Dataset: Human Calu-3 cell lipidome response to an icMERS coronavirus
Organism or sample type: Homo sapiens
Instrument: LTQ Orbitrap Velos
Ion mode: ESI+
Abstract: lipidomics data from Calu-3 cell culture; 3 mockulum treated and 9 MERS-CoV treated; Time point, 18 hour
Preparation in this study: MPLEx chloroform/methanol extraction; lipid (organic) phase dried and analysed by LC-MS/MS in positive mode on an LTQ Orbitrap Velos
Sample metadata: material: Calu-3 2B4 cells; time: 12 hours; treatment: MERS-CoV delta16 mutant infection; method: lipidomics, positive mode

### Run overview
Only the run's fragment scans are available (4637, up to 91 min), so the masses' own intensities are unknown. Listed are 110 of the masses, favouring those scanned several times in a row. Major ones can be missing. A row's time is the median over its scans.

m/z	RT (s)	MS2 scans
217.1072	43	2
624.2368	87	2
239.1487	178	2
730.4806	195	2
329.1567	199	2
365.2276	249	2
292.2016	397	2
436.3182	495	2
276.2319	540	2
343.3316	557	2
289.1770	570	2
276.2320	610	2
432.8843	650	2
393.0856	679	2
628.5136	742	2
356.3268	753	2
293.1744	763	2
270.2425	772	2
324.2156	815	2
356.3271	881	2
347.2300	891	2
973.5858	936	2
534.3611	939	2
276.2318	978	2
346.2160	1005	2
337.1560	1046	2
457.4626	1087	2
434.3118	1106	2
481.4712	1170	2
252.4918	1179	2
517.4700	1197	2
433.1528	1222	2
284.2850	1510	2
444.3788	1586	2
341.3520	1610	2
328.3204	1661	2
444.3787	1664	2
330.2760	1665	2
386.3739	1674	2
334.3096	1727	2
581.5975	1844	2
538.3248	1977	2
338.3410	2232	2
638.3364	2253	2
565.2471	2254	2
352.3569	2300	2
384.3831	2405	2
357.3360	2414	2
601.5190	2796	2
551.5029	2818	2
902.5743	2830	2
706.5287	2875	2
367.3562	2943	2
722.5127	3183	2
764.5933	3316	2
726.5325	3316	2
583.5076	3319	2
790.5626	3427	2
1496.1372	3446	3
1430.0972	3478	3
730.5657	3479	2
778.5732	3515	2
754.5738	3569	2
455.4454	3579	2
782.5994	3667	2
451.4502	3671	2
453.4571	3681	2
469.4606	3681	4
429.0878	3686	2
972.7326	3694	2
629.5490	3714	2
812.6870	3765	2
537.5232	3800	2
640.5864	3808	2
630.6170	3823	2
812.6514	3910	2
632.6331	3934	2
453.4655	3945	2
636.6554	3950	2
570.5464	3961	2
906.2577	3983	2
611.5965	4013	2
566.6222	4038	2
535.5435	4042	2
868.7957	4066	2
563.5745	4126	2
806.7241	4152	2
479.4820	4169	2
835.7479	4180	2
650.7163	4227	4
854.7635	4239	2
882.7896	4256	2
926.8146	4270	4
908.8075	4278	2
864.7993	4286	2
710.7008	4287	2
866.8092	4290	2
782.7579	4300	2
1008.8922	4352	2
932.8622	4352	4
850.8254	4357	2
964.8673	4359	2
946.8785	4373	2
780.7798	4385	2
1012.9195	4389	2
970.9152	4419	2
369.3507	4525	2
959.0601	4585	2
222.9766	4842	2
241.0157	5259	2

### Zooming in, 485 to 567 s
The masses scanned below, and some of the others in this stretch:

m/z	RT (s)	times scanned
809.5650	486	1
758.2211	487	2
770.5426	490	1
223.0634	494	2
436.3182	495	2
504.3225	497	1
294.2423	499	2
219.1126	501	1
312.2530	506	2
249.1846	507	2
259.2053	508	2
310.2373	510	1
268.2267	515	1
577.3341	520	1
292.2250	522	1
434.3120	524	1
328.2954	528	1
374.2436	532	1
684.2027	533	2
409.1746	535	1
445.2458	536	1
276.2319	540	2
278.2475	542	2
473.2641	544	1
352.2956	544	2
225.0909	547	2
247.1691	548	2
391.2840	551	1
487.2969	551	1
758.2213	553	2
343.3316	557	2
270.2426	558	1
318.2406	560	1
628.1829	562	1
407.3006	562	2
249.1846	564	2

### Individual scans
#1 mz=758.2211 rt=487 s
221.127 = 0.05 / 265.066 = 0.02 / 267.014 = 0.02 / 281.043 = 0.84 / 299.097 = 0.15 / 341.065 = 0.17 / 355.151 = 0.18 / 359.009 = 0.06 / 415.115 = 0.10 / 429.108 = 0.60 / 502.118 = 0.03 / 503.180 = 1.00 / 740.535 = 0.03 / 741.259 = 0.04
Likely siloxane background ion. This scan alone may not settle the call.

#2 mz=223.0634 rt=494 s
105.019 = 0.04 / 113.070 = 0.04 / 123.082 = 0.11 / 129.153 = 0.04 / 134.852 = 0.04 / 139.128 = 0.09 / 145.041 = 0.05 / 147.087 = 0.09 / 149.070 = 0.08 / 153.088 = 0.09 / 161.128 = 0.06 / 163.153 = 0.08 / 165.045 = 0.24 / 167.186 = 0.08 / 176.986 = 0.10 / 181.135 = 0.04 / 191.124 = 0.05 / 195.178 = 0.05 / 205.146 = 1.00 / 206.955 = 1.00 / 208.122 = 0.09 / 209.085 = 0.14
Likely siloxane background ion. This scan alone may not settle the call.

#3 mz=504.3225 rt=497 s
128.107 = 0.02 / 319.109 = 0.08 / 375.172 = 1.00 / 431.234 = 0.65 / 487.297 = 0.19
Best ion formula, uncertain: C29H47NO4P+.
Assigned peaks: 319.109 C17H20O4P+ (loss of C12H27N); 375.172 C21H28O4P+ (loss of C8H19N); 431.234 C25H36O4P+ (loss of C4H11N); 487.297 C29H44O4P+ (loss of NH3)
Chance of each structure for C29H43O4P [M+NH4]+: CC(C)(C)c1cc2c(c(C(C)(C)C)c1)OP(=O)(O)Oc1c(cc(C(C)(C)C)cc1C(C)(C)C)C2: 47%; not listed: 53%

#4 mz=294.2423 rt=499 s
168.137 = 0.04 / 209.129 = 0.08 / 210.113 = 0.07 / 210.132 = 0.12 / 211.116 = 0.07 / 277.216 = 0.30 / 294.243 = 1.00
A weak lead: FA 18:3;O amide, C18H31NO2, [M+H]+. This scan alone may not settle the call.
Assigned peaks: 168.137 C10H18NO+ (loss of C8H14O); 277.216 C18H29O2+ (loss of NH3); 294.243 precursor

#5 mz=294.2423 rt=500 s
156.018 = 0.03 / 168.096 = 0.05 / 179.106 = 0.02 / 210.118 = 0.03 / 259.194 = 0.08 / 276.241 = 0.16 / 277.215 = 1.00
The ion is C18H32NO2+.
Assigned peaks: 277.215 C18H29O2+ (loss of NH3)

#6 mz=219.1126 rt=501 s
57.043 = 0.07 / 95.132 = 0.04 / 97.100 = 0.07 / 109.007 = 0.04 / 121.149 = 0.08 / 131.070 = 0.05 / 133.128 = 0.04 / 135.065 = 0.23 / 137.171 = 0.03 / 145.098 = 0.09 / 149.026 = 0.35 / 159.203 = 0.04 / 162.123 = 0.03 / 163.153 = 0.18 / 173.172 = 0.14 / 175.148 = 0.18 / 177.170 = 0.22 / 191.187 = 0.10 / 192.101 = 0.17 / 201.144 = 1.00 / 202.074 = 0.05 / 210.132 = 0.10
Best ion formula, uncertain: C12H15N2O2+. Much of the strong signal is not assigned to this ion.

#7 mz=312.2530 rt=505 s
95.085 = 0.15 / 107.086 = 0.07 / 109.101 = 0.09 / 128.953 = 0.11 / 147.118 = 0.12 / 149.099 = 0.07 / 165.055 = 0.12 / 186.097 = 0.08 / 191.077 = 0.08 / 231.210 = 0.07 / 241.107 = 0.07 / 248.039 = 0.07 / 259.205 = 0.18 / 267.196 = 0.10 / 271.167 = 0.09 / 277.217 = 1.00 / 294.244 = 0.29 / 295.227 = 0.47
The ion is C18H34NO3+.
Assigned peaks: 95.085 C7H11+; 107.086 C8H11+; 109.101 C8H13+; 231.210 C17H27+; 259.205 C18H27O+ (loss of 2 H2O + NH3); 267.196 C16H27O3+ (loss of C2H7N); 277.217 C18H29O2+ (loss of H2O + NH3); 295.227 C18H31O3+ (loss of NH3)
Chance of each structure for C18H30O3 [M+NH4]+: 8-(5-hexylfuran-2-yl)octanoic acid, CCCCCCc1ccc(CCCCCCCC(=O)O)o1: 7%; 8-(3-methyl-5-pentylfuran-2-yl)octanoic acid, CCCCCc1cc(C)c(CCCCCCCC(=O)O)o1: 6%; not listed: 87%

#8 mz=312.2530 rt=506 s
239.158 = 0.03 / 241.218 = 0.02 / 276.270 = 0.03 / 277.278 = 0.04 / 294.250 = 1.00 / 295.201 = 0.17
The ion is C18H34NO3+. This scan alone may not settle the call. Much of the strong signal is not assigned to this ion.

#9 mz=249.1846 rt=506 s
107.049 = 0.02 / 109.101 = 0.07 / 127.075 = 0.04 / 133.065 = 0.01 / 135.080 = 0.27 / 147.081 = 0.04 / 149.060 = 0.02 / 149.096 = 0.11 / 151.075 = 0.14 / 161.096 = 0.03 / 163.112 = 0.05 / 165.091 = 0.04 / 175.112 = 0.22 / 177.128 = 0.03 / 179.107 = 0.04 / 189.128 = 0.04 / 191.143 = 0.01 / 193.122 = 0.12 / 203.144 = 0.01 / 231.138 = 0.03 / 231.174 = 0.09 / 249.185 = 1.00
The ion is C16H25O2+.
Assigned peaks: 107.049 C7H7O+ (loss of C9H18O); 109.101 C8H13+ (loss of C8H12O2); 127.075 C7H11O2+ (loss of C9H14); 133.065 C9H9O+ (loss of C7H16O); 135.080 C9H11O+ (loss of C7H14O); 147.081 C10H11O+ (loss of C6H14O); 149.060 C9H9O2+ (loss of C7H16); 149.096 C10H13O+ (loss of C6H12O); 151.075 C9H11O2+ (loss of C7H14); 161.096 C11H13O+ (loss of C5H12O); 163.112 C11H15O+ (loss of C5H10O); 165.091 C10H13O2+ (loss of C6H12); 175.112 C12H15O+ (loss of C4H10O); 177.128 C12H17O+ (loss of C4H8O); 179.107 C11H15O2+ (loss of C5H10); 189.128 C13H17O+ (loss of C3H8O); 191.143 C13H19O+ (loss of C3H6O); 193.122 C12H17O2+ (loss of C4H8); 203.144 C14H19O+ (loss of C2H6O); 231.174 C16H23O+ (loss of H2O); 249.185 precursor

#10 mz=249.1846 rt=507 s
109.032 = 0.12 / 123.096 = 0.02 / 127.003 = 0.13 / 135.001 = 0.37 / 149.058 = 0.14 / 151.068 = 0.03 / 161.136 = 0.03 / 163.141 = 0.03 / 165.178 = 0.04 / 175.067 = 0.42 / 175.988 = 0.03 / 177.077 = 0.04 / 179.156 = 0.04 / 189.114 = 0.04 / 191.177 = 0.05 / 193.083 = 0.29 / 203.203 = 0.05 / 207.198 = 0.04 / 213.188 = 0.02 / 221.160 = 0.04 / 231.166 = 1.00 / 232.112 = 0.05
The ion is C16H25O2+. This scan alone may not settle the call. Much of the strong signal is not assigned to this ion.

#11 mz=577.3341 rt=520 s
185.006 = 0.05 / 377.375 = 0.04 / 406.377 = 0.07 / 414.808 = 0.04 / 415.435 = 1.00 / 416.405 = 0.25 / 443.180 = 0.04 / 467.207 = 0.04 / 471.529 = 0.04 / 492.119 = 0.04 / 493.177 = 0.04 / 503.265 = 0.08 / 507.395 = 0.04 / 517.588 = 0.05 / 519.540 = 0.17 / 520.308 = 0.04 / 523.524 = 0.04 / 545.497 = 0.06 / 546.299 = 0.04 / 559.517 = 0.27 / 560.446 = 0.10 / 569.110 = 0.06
The ion is C30H50NaO9+. This scan alone may not settle the call.

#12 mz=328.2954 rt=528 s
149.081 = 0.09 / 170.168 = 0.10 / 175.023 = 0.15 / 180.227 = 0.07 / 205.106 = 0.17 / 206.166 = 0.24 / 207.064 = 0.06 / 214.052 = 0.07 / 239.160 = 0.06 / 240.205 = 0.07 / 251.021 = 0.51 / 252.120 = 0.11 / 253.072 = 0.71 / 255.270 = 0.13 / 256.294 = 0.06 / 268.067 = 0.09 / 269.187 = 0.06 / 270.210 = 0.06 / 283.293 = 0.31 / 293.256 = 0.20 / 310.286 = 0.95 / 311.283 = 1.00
Mass differences fit H2O to 310.286.

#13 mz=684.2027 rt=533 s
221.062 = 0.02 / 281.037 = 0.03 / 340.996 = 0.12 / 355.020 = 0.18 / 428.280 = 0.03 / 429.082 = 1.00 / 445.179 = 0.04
Likely siloxane background ion. This scan alone may not settle the call.

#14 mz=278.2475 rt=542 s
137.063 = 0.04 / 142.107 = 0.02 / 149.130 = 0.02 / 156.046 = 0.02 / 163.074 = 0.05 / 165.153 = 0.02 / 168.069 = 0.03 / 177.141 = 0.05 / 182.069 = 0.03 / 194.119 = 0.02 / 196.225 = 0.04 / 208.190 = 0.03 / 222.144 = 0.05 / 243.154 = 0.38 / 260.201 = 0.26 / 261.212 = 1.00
The ion is C18H32NO+. This scan alone may not settle the call. Much of the strong signal is not assigned to this ion.

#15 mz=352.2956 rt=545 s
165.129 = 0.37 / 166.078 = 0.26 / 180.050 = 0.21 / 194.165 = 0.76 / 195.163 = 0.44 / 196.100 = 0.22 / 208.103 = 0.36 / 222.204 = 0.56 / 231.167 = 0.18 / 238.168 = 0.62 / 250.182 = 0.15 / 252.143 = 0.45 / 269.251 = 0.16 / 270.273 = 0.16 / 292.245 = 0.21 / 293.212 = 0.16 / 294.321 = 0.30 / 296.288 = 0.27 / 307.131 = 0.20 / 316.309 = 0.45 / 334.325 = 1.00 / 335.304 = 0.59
Best ion formula, uncertain: C20H38N3O2+. This scan alone may not settle the call. Much of the strong signal is not assigned to this ion.

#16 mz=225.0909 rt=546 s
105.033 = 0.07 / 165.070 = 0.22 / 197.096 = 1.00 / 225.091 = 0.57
Tentatively methyl 2-hydroxy-2,2-diphenylacetate, COC(=O)C(O)(c1ccccc1)c1ccccc1 (C15H14O3, [M+H-H2O]+).
Assigned peaks: 105.033 C7H5O+ (loss of C8H8O); 165.070 C13H9+ (loss of C2H4O2); 197.096 C14H13O+ (loss of CO); 225.091 precursor
Chance of each structure for C15H14O3 [M+H-H2O]+: methyl 2-hydroxy-2,2-diphenylacetate, COC(=O)C(O)(c1ccccc1)c1ccccc1: 69%; not listed: 31%

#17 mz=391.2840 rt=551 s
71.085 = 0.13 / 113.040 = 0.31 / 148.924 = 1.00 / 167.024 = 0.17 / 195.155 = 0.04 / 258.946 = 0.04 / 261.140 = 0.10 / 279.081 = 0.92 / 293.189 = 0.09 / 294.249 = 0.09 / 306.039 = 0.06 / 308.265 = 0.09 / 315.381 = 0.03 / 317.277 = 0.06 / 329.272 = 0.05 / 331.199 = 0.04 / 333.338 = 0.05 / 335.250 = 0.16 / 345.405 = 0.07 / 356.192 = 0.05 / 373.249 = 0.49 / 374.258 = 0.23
Best ion formula, uncertain: C24H39O4+. This scan alone may not settle the call.

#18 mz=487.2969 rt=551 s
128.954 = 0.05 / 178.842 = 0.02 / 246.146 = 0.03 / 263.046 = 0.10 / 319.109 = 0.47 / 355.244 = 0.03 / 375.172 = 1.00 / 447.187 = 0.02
Tentatively CC(C)(C)c1cc2c(c(C(C)(C)C)c1)OP(=O)(O)Oc1c(cc(C(C)(C)C)cc1C(C)(C)C)C2 (C29H43O4P, [M+H]+).
Assigned peaks: 263.046 C13H12O4P+; 319.109 C17H20O4P+ (loss of C12H24); 375.172 C21H28O4P+ (loss of C8H16)
Chance of each structure for C29H43O4P [M+H]+: CC(C)(C)c1cc2c(c(C(C)(C)C)c1)OP(=O)(O)Oc1c(cc(C(C)(C)C)cc1C(C)(C)C)C2: 53%; CC(C)(C)c1ccc2c(C(C)(C)C)c1Cc1c(C(C)(C)C)ccc(c1C(C)(C)C)OP(=O)(O)O2: 4%; COP1(=O)Oc2c(cc(C(C)(C)C)cc2C(C)(C)C)-c2cc(C(C)(C)C)cc(C(C)(C)C)c2O1: 4%; CC(C)(C)c1cc2c(c(C(C)(C)C)c1)Cc1c(cc(C(C)(C)C)cc1C(C)(C)C)OP(=O)(O)O2: 4%; not listed: 35%

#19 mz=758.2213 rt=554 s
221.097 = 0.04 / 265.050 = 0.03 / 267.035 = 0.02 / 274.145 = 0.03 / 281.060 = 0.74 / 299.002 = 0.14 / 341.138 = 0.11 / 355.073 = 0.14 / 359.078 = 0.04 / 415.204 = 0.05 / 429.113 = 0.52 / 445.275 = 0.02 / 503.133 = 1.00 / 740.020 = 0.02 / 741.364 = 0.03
Likely siloxane background ion. This scan alone may not settle the call.

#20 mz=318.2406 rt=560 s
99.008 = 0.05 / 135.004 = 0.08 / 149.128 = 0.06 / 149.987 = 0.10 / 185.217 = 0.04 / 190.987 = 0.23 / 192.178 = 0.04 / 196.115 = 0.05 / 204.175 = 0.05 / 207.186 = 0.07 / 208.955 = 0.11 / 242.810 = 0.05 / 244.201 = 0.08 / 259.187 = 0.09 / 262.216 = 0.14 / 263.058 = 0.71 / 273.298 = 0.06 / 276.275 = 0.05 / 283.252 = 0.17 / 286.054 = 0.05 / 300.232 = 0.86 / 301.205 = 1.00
The ion is C18H33NNaO2+. This ion alone may not settle the call.

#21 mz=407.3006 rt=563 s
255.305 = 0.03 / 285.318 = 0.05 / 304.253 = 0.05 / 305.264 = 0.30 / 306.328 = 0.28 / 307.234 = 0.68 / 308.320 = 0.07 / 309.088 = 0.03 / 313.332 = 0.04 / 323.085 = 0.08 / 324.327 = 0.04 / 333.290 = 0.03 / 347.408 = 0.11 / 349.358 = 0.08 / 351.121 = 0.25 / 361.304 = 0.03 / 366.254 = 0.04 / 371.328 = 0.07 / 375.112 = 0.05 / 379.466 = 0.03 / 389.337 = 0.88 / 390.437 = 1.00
Best ion formula, uncertain: C22H39N4O3+. This scan alone may not settle the call. Much of the strong signal is not assigned to this ion.

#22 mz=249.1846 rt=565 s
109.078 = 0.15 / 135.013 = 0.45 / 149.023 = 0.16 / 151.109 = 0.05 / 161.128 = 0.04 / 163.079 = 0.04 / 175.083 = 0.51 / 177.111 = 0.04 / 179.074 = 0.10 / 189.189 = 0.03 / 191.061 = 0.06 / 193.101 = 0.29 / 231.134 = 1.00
The ion is C16H25O2+. This scan alone may not settle the call. Much of the strong signal is not assigned to this ion.

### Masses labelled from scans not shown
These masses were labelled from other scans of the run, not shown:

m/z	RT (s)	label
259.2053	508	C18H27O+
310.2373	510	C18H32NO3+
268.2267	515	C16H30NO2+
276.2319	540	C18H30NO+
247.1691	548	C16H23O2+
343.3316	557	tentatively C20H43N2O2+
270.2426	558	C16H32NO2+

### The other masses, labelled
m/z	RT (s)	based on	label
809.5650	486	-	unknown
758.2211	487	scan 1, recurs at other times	probably a siloxane background ion (perhaps background, or a peak's tail)
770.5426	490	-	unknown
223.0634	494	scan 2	probably a siloxane background ion
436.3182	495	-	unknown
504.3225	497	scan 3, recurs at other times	tentatively C29H47NO4P+ (perhaps background, or a peak's tail)
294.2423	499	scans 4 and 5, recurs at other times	tentatively FA 18:3;O amide, C18H31NO2 [M+H]+ (perhaps background, or a peak's tail)
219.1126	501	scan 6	tentatively C12H15N2O2+ (the spectrum may be mixed)
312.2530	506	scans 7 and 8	C18H34NO3+
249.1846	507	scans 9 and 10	C16H25O2+
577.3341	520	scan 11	probably C30H50NaO9+
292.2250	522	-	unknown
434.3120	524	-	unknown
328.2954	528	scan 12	unknown
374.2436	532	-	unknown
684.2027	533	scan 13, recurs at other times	probably a siloxane background ion (perhaps background, or a peak's tail)
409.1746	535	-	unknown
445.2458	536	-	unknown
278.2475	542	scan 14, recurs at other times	probably C18H32NO+ (the spectrum may be mixed) (perhaps background, or a peak's tail)
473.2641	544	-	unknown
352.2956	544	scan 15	tentatively C20H38N3O2+ (the spectrum may be mixed)
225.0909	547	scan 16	tentatively methyl 2-hydroxy-2,2-diphenylacetate, C15H14O3 [M+H-H2O]+
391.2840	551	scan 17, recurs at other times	tentatively C24H39O4+ (perhaps background, or a peak's tail)
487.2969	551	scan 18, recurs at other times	tentatively CC(C)(C)c1cc2c(c(C(C)(C)C)c1)OP(=O)(O)Oc1c(cc(C(C)(C)C)cc1C(C)(C)C)C2, C29H43O4P [M+H]+, usually a lab contaminant (perhaps background, or a peak's tail)
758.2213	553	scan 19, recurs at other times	probably a siloxane background ion (perhaps background, or a peak's tail)
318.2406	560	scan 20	probably C18H33NNaO2+
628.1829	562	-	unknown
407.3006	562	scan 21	tentatively C22H39N4O3+ (the spectrum may be mixed)
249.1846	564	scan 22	probably C16H25O2+ (the spectrum may be mixed)